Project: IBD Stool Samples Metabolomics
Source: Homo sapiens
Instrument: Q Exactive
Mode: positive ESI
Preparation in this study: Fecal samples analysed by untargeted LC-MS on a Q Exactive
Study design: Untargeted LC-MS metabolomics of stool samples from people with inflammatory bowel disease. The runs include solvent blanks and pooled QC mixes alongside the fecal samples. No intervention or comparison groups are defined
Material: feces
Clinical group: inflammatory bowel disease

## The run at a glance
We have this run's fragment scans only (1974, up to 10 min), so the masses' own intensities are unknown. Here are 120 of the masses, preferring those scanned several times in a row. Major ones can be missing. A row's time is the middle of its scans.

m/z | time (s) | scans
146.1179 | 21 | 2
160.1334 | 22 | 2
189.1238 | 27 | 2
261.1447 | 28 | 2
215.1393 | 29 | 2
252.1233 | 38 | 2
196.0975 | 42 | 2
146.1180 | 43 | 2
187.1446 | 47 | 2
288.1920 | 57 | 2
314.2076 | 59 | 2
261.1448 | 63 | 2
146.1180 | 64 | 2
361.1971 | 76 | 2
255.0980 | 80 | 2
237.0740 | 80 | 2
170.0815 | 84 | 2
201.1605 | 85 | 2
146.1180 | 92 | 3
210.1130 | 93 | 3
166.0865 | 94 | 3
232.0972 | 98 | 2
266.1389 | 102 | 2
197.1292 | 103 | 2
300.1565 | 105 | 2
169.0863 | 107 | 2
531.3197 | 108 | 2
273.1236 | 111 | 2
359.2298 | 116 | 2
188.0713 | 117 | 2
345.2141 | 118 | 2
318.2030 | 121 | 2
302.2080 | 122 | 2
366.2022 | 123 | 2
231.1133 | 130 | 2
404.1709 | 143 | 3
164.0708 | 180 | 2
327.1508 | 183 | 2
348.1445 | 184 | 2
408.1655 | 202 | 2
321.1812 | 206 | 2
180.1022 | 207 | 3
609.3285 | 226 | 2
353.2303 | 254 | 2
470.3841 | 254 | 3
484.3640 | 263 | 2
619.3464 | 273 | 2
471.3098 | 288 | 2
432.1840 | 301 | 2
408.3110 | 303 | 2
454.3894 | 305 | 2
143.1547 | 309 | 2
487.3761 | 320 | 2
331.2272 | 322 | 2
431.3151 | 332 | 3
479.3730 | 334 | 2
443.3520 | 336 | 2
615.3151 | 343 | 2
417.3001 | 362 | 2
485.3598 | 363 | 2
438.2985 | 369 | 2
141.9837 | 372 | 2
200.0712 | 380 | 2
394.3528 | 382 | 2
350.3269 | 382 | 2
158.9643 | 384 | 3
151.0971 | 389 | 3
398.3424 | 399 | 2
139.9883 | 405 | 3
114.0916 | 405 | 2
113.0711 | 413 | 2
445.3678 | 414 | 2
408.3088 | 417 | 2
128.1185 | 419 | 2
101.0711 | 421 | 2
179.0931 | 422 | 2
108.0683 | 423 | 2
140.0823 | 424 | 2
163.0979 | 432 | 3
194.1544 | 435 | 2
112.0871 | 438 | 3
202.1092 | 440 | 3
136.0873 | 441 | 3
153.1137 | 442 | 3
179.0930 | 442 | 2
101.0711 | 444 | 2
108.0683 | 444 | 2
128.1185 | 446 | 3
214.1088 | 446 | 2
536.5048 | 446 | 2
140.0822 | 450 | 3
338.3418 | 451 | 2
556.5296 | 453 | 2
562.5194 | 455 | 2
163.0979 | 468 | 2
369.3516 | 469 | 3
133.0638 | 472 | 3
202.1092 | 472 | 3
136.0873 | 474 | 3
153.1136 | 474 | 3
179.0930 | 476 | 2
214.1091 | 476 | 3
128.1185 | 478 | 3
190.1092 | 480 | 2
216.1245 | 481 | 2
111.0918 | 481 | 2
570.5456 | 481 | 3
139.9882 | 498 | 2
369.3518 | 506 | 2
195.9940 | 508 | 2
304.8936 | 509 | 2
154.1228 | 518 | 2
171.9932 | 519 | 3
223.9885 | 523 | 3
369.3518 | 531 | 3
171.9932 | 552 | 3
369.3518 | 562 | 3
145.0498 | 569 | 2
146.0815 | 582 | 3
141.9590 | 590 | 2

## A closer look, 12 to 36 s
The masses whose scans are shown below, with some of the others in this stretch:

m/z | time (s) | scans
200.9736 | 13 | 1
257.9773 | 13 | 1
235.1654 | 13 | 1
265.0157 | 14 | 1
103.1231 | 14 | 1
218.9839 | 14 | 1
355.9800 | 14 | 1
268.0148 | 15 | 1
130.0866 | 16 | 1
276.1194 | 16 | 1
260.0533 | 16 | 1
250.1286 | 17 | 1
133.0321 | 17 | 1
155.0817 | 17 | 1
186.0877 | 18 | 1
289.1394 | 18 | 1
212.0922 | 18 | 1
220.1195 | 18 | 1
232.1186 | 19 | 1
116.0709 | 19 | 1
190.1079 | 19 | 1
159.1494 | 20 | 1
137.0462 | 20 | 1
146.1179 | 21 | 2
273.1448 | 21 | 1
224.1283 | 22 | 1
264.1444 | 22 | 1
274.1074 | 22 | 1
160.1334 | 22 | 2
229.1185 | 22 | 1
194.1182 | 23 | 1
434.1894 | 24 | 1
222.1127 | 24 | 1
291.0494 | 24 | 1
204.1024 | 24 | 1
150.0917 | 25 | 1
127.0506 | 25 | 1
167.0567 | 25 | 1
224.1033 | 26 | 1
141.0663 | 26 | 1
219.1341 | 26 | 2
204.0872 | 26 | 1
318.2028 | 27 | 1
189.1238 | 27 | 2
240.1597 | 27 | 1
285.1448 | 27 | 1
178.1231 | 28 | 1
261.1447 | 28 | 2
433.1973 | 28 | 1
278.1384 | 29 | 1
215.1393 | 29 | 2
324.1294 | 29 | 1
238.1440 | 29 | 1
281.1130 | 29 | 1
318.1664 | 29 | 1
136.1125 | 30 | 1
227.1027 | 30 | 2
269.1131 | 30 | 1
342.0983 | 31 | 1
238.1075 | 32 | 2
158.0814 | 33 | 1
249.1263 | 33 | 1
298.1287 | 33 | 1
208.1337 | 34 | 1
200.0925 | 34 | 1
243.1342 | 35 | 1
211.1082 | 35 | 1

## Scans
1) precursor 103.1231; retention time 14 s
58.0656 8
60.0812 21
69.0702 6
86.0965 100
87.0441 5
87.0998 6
Ion formula C5H15N2+; adduct and structure open. Likely class: Organonitrogen compounds. May be an in-source fragment.

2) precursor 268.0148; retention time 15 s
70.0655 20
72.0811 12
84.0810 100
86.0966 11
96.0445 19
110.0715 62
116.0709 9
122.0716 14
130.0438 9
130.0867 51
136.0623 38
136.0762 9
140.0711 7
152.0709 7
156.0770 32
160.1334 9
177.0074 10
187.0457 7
Unassigned.

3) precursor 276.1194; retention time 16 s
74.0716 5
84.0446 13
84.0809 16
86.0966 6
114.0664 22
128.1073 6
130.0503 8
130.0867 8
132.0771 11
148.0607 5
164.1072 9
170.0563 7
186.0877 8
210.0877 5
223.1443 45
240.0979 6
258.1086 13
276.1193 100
Losses from the precursor: H2O to 258.1086, 2 H2O to 240.0979, C6H10O5 to 114.0664. Ion formula C10H18N3O6+; adduct and structure open. A better scan would help confirm this.

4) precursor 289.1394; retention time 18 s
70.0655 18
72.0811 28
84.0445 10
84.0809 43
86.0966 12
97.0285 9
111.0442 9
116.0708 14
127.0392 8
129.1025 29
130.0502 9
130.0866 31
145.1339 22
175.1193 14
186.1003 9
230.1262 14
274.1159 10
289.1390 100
Ion C12H21N2O6+, likely [M+H]+ of C12H20N2O6; structure open.

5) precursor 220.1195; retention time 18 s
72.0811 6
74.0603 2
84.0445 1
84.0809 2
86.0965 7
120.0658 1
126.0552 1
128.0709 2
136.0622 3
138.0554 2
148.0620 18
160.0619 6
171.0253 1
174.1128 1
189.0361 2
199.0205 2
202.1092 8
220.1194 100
Losses from the precursor: H2O to 202.1092. Likely Zeatin, CC(=CCNc1nc[nH]c2ncnc1-2)CO (C10H13N5O, [M+H]+). Likely class: Imidazopyrimidines.
Possible structures for C10H13N5O [M+H]+ (probability):
0.80 Zeatin, CC(=CCNc1nc[nH]c2ncnc1-2)CO
0.20 something else

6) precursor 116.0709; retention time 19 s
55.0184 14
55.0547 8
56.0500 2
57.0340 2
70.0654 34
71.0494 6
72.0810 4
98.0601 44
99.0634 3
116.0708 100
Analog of 5-aminolevulinic acid (NCC(=O)CCC(=O)O); mass difference -15.9949, -O. Formula C5H9NO2, [M+H]+. The link is tentative.

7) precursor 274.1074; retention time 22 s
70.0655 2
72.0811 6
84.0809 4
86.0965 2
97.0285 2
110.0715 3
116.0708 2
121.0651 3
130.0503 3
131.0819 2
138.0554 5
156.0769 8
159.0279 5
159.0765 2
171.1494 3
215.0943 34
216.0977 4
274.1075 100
By mass alone: 156.0769 C6H10N3O2+, 138.0554 C7H8NO2+, 121.0651 C8H9O+, 84.0809 C5H10N+, 72.0811 C4H10N+. Ranked ion formulas (unconfirmed): C15H16NO4+ 0.47.

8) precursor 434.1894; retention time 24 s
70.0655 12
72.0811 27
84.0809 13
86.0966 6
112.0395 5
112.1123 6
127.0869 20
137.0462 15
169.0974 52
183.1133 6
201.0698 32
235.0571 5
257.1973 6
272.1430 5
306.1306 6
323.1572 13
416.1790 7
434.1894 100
Losses from the precursor: H2O to 416.1790. Ion C17H32N5O4S2+, likely [M+H]+ of C17H31N5O4S2; structure open.

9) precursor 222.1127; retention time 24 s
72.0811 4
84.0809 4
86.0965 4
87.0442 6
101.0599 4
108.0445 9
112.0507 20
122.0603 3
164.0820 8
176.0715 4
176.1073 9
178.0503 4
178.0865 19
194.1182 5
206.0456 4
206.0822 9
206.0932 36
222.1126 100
Losses from the precursor: CO to 194.1182, CH2O2 to 176.1073, C2H6O to 176.0715. Ion formula probably C12H16NO3+.

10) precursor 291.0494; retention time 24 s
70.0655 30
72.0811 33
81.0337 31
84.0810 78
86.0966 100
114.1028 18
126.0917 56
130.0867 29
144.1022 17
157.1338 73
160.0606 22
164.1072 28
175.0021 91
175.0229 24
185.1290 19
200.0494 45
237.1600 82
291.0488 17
Ion formula probably C10H12KN4O4+.

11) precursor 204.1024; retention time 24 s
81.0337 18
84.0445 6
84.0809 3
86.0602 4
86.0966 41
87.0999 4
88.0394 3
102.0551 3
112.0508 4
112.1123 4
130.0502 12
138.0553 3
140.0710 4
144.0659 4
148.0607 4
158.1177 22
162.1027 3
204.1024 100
Ion formula probably C12H14NO2+. A better scan would help confirm this.

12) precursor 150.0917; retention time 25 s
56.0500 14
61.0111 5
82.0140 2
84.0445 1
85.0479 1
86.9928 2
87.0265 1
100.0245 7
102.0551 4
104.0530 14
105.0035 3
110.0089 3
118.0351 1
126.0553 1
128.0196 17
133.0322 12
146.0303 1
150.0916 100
Ion formula probably C9H12NO+. This ion alone may not settle the call.

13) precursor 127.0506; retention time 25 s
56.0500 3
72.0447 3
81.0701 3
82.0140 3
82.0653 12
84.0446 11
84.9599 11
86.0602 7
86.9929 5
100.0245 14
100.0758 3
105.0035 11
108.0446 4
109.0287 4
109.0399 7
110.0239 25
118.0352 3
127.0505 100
Losses from the precursor: NH3 to 110.0239, H2O to 109.0399, HNCO to 84.0446. Tentatively Thymine, Cc1cnc(O)nc1O (C5H6N2O2, [M+H]+).

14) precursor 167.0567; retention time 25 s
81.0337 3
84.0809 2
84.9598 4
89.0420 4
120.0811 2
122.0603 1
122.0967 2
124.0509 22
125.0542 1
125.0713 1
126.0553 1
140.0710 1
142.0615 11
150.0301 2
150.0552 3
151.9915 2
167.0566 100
Ion C6H7N4O2+, likely [M+H]+ of C6H6N4O2; structure open.
Possible structures for C6H6N4O2 [M+H]+ (probability):
0.29 7-methylxanthine, Cn1cnc2nc(O)nc(O)c21
0.08 3-Methylxanthine, Cn1c(=O)[nH]c(=O)c2[nH]cnc21
0.03 Oc1nc(O)nc(NC2C=C2)n1 (in silico)
0.60 something else

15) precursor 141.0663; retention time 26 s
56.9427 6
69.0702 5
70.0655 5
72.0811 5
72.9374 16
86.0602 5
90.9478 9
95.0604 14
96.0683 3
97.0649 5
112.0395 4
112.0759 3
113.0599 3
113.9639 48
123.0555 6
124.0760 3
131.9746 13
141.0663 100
Losses from the precursor: H2O to 123.0555, CH2O2 to 95.0604. Ion formula probably C6H9N2O2+.

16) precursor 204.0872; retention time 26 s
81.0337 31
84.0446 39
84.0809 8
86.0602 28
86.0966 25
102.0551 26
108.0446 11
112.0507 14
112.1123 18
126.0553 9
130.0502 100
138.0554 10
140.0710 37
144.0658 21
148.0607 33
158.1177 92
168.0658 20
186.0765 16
Losses from the precursor: H2O to 186.0765, 2 H2O to 168.0658, C2H4O2 to 144.0658, CH2O2 + H2O to 140.0710. [M+H]+ of C8H13NO5; a weak lead is 2-(propanoylamino)pentanedioic acid, CCC(=O)NC(CCC(=O)O)C(=O)O or something close to it.
Possible structures for C8H13NO5 [M+H]+ (probability):
0.42 2-(propanoylamino)pentanedioic acid, CCC(=O)NC(CCC(=O)O)C(=O)O
0.58 something else

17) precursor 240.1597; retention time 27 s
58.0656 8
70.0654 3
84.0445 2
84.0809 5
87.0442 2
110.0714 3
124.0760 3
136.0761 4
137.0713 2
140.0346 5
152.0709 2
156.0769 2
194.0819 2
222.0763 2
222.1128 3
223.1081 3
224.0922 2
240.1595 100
Ion C13H22NO3+, likely [M+H]+ of C13H21NO3; structure open.
Possible structures for C13H21NO3 [M+H]+ (probability):
0.12 Levomoprolol, COc1ccccc1OCC(O)CNC(C)C
0.88 something else

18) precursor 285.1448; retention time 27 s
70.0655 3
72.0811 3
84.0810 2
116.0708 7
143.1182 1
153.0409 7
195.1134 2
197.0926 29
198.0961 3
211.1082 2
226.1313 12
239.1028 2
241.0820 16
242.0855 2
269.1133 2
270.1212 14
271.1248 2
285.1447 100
Likely Palythene, CC=CN=C1CC(O)(CO)CC(NCC(=O)O)=C1OC (C13H20N2O5, [M+H]+).
Possible structures for C13H20N2O5 [M+H]+ (probability):
0.72 Palythene, CC=CN=C1CC(O)(CO)CC(NCC(=O)O)=C1OC
0.04 COC1=C(NCC(=O)O)CCCCCC1=NCC(=O)O
0.24 something else

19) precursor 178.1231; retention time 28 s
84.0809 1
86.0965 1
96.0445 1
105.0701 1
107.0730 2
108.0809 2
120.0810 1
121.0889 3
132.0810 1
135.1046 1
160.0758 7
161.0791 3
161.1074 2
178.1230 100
Losses from the precursor: C2H6O to 132.0810. Ion formula probably C11H16NO+.

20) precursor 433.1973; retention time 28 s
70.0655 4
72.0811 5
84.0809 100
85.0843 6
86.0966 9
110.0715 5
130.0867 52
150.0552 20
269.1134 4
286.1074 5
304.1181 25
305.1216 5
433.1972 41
By mass alone: 130.0867 C6H12NO2+, 110.0715 C5H8N3+, 86.0966 C5H12N+, 84.0809 C5H10N+, 72.0811 C4H10N+.

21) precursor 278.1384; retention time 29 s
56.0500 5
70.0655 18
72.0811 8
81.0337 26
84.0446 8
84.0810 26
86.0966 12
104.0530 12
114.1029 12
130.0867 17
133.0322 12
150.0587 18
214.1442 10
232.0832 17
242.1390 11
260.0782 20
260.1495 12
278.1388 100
Ion formula probably C15H20NO4+. A better scan would help confirm this.

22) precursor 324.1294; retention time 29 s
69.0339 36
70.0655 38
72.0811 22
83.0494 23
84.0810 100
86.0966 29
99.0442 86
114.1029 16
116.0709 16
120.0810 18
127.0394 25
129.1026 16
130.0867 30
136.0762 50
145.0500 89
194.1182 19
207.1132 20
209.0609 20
Ion formula C12H22NO9+; adduct and structure open.

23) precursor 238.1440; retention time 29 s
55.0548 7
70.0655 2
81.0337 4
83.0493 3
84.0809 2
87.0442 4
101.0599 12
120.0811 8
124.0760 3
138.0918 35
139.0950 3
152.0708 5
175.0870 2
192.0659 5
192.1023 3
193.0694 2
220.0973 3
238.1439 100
Ion C13H20NO3+, likely [M+H]+ of C13H19NO3; structure open.

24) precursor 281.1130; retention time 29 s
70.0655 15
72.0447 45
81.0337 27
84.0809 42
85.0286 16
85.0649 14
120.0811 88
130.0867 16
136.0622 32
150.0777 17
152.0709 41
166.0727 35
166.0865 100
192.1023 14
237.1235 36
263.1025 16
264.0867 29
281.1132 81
Losses from the precursor: NH3 to 264.0867, H2O to 263.1025, CO2 to 237.1235, C5H7NO3 to 152.0709. Likely Asp-Phe, NC(CC(=O)O)C(=O)NC(Cc1ccccc1)C(=O)O or a close isomer (C13H16N2O5, [M+H]+).
Possible structures for C13H16N2O5 [M+H]+ (probability):
0.46 Asp-Phe, NC(CC(=O)O)C(=O)NC(Cc1ccccc1)C(=O)O
0.09 H-phe-asp-oh, NC(Cc1ccccc1)C(=O)NC(CC(=O)O)C(=O)O
0.05 beta-aspartyl-phenylalanine, NC(CC(=O)NC(Cc1ccccc1)C(=O)O)C(=O)O
0.40 something else

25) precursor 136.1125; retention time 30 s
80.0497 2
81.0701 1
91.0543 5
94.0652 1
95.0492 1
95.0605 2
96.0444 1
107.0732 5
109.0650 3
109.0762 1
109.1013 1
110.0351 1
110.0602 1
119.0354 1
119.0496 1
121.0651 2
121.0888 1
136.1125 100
Ion formula C9H14N+; adduct and structure open.

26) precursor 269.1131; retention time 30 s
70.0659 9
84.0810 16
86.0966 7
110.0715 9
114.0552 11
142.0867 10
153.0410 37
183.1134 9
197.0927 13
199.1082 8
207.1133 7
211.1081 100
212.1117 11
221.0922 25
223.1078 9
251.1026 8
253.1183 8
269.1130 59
[M+H]+ of C12H16N2O5; a weak lead is Ser-Tyr, NC(CO)C(=O)NC(Cc1ccc(O)cc1)C(=O)O or something close to it. A better scan would help confirm this.

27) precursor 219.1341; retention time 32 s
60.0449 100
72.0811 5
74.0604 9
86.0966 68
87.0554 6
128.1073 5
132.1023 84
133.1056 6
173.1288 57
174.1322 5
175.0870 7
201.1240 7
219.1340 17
Level 2: Serylleucine | C9H18N2O4 | [M+H]+ | CC(C)CC(NC(=O)C(N)CO)C(=O)O The isomer Ser-Ile (CCC(C)C(NC(=O)C(N)CO)C(=O)O) fits about as well.

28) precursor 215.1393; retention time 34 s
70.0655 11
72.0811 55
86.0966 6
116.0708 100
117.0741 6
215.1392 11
Putatively Valylproline (C10H18N2O3, [M+H]+): CC(C)C(N)C(=O)N1CCCC1C(=O)O

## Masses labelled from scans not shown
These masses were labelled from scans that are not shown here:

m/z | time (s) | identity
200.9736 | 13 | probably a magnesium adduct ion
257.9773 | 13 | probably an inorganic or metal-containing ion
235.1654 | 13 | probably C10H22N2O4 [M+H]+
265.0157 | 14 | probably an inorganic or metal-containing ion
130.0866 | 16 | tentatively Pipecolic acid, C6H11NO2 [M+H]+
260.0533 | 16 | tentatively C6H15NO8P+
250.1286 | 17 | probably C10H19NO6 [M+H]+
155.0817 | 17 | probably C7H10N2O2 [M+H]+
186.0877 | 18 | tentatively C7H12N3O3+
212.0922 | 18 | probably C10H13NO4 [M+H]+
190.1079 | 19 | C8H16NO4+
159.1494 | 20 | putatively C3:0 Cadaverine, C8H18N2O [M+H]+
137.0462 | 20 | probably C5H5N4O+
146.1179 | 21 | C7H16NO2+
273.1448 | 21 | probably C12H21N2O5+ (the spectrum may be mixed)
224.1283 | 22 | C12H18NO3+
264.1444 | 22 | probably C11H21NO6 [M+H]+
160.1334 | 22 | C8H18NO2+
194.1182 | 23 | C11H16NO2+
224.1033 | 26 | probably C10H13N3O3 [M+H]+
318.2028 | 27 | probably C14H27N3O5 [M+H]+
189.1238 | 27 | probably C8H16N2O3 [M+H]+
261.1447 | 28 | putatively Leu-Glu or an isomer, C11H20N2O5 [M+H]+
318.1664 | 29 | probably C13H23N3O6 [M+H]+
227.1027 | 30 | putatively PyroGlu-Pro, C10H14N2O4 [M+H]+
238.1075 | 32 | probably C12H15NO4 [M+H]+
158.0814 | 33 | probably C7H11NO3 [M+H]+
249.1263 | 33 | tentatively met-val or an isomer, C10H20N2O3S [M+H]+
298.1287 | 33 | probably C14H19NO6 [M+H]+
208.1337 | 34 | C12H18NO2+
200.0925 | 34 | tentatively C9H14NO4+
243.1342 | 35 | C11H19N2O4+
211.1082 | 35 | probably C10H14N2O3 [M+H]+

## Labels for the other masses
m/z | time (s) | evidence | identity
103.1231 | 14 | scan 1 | C5H15N2+
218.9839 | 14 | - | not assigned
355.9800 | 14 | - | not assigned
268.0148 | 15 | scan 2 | not assigned
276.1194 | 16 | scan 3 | probably C10H18N3O6+
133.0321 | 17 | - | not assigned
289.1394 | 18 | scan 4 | probably C12H20N2O6 [M+H]+
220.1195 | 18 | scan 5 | likely Zeatin, C10H13N5O [M+H]+
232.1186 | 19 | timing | probably [M+H-H2O]+ of the molecule that gives 250.1286 (C10H19NO6)
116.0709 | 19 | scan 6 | probably C5H9NO2 [M+H]+
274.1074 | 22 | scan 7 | not assigned
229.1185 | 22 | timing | probably [M+NH4]+ of the molecule that gives 212.0922 (C10H13NO4)
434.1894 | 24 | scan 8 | probably C17H31N5O4S2 [M+H]+
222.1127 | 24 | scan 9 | tentatively C12H16NO3+
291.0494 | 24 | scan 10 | tentatively C10H12KN4O4+
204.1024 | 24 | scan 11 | tentatively C12H14NO2+
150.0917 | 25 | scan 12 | tentatively C9H12NO+
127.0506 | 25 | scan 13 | tentatively Thymine, C5H6N2O2 [M+H]+
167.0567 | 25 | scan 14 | probably C6H6N4O2 [M+H]+
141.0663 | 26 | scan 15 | tentatively C6H9N2O2+
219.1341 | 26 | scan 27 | putatively Serylleucine or an isomer, C9H18N2O4 [M+H]+
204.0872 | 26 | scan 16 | tentatively 2-(propanoylamino)pentanedioic acid or an isomer, C8H13NO5 [M+H]+
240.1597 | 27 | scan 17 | probably C13H21NO3 [M+H]+
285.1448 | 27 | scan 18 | likely Palythene, C13H20N2O5 [M+H]+
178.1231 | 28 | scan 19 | tentatively C11H16NO+
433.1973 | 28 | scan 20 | not assigned
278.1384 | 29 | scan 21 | tentatively C15H20NO4+
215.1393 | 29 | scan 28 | putatively Valylproline, C10H18N2O3 [M+H]+
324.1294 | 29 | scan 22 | C12H22NO9+
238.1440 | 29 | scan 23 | probably C13H19NO3 [M+H]+
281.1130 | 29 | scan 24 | likely Asp-Phe or an isomer, C13H16N2O5 [M+H]+
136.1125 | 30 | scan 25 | C9H14N+
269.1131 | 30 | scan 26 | tentatively Ser-Tyr or an isomer, C12H16N2O5 [M+H]+
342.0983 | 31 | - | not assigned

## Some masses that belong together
- At 17 s, 2 masses probably come from one molecule, C10H19NO6: 250.1286 [M+H]+ and 232.1186 [M+H-H2O]+.
- At 18 s, 2 masses probably come from one molecule, C10H13NO4: 212.0922 [M+H]+ and 229.1185 [M+NH4]+.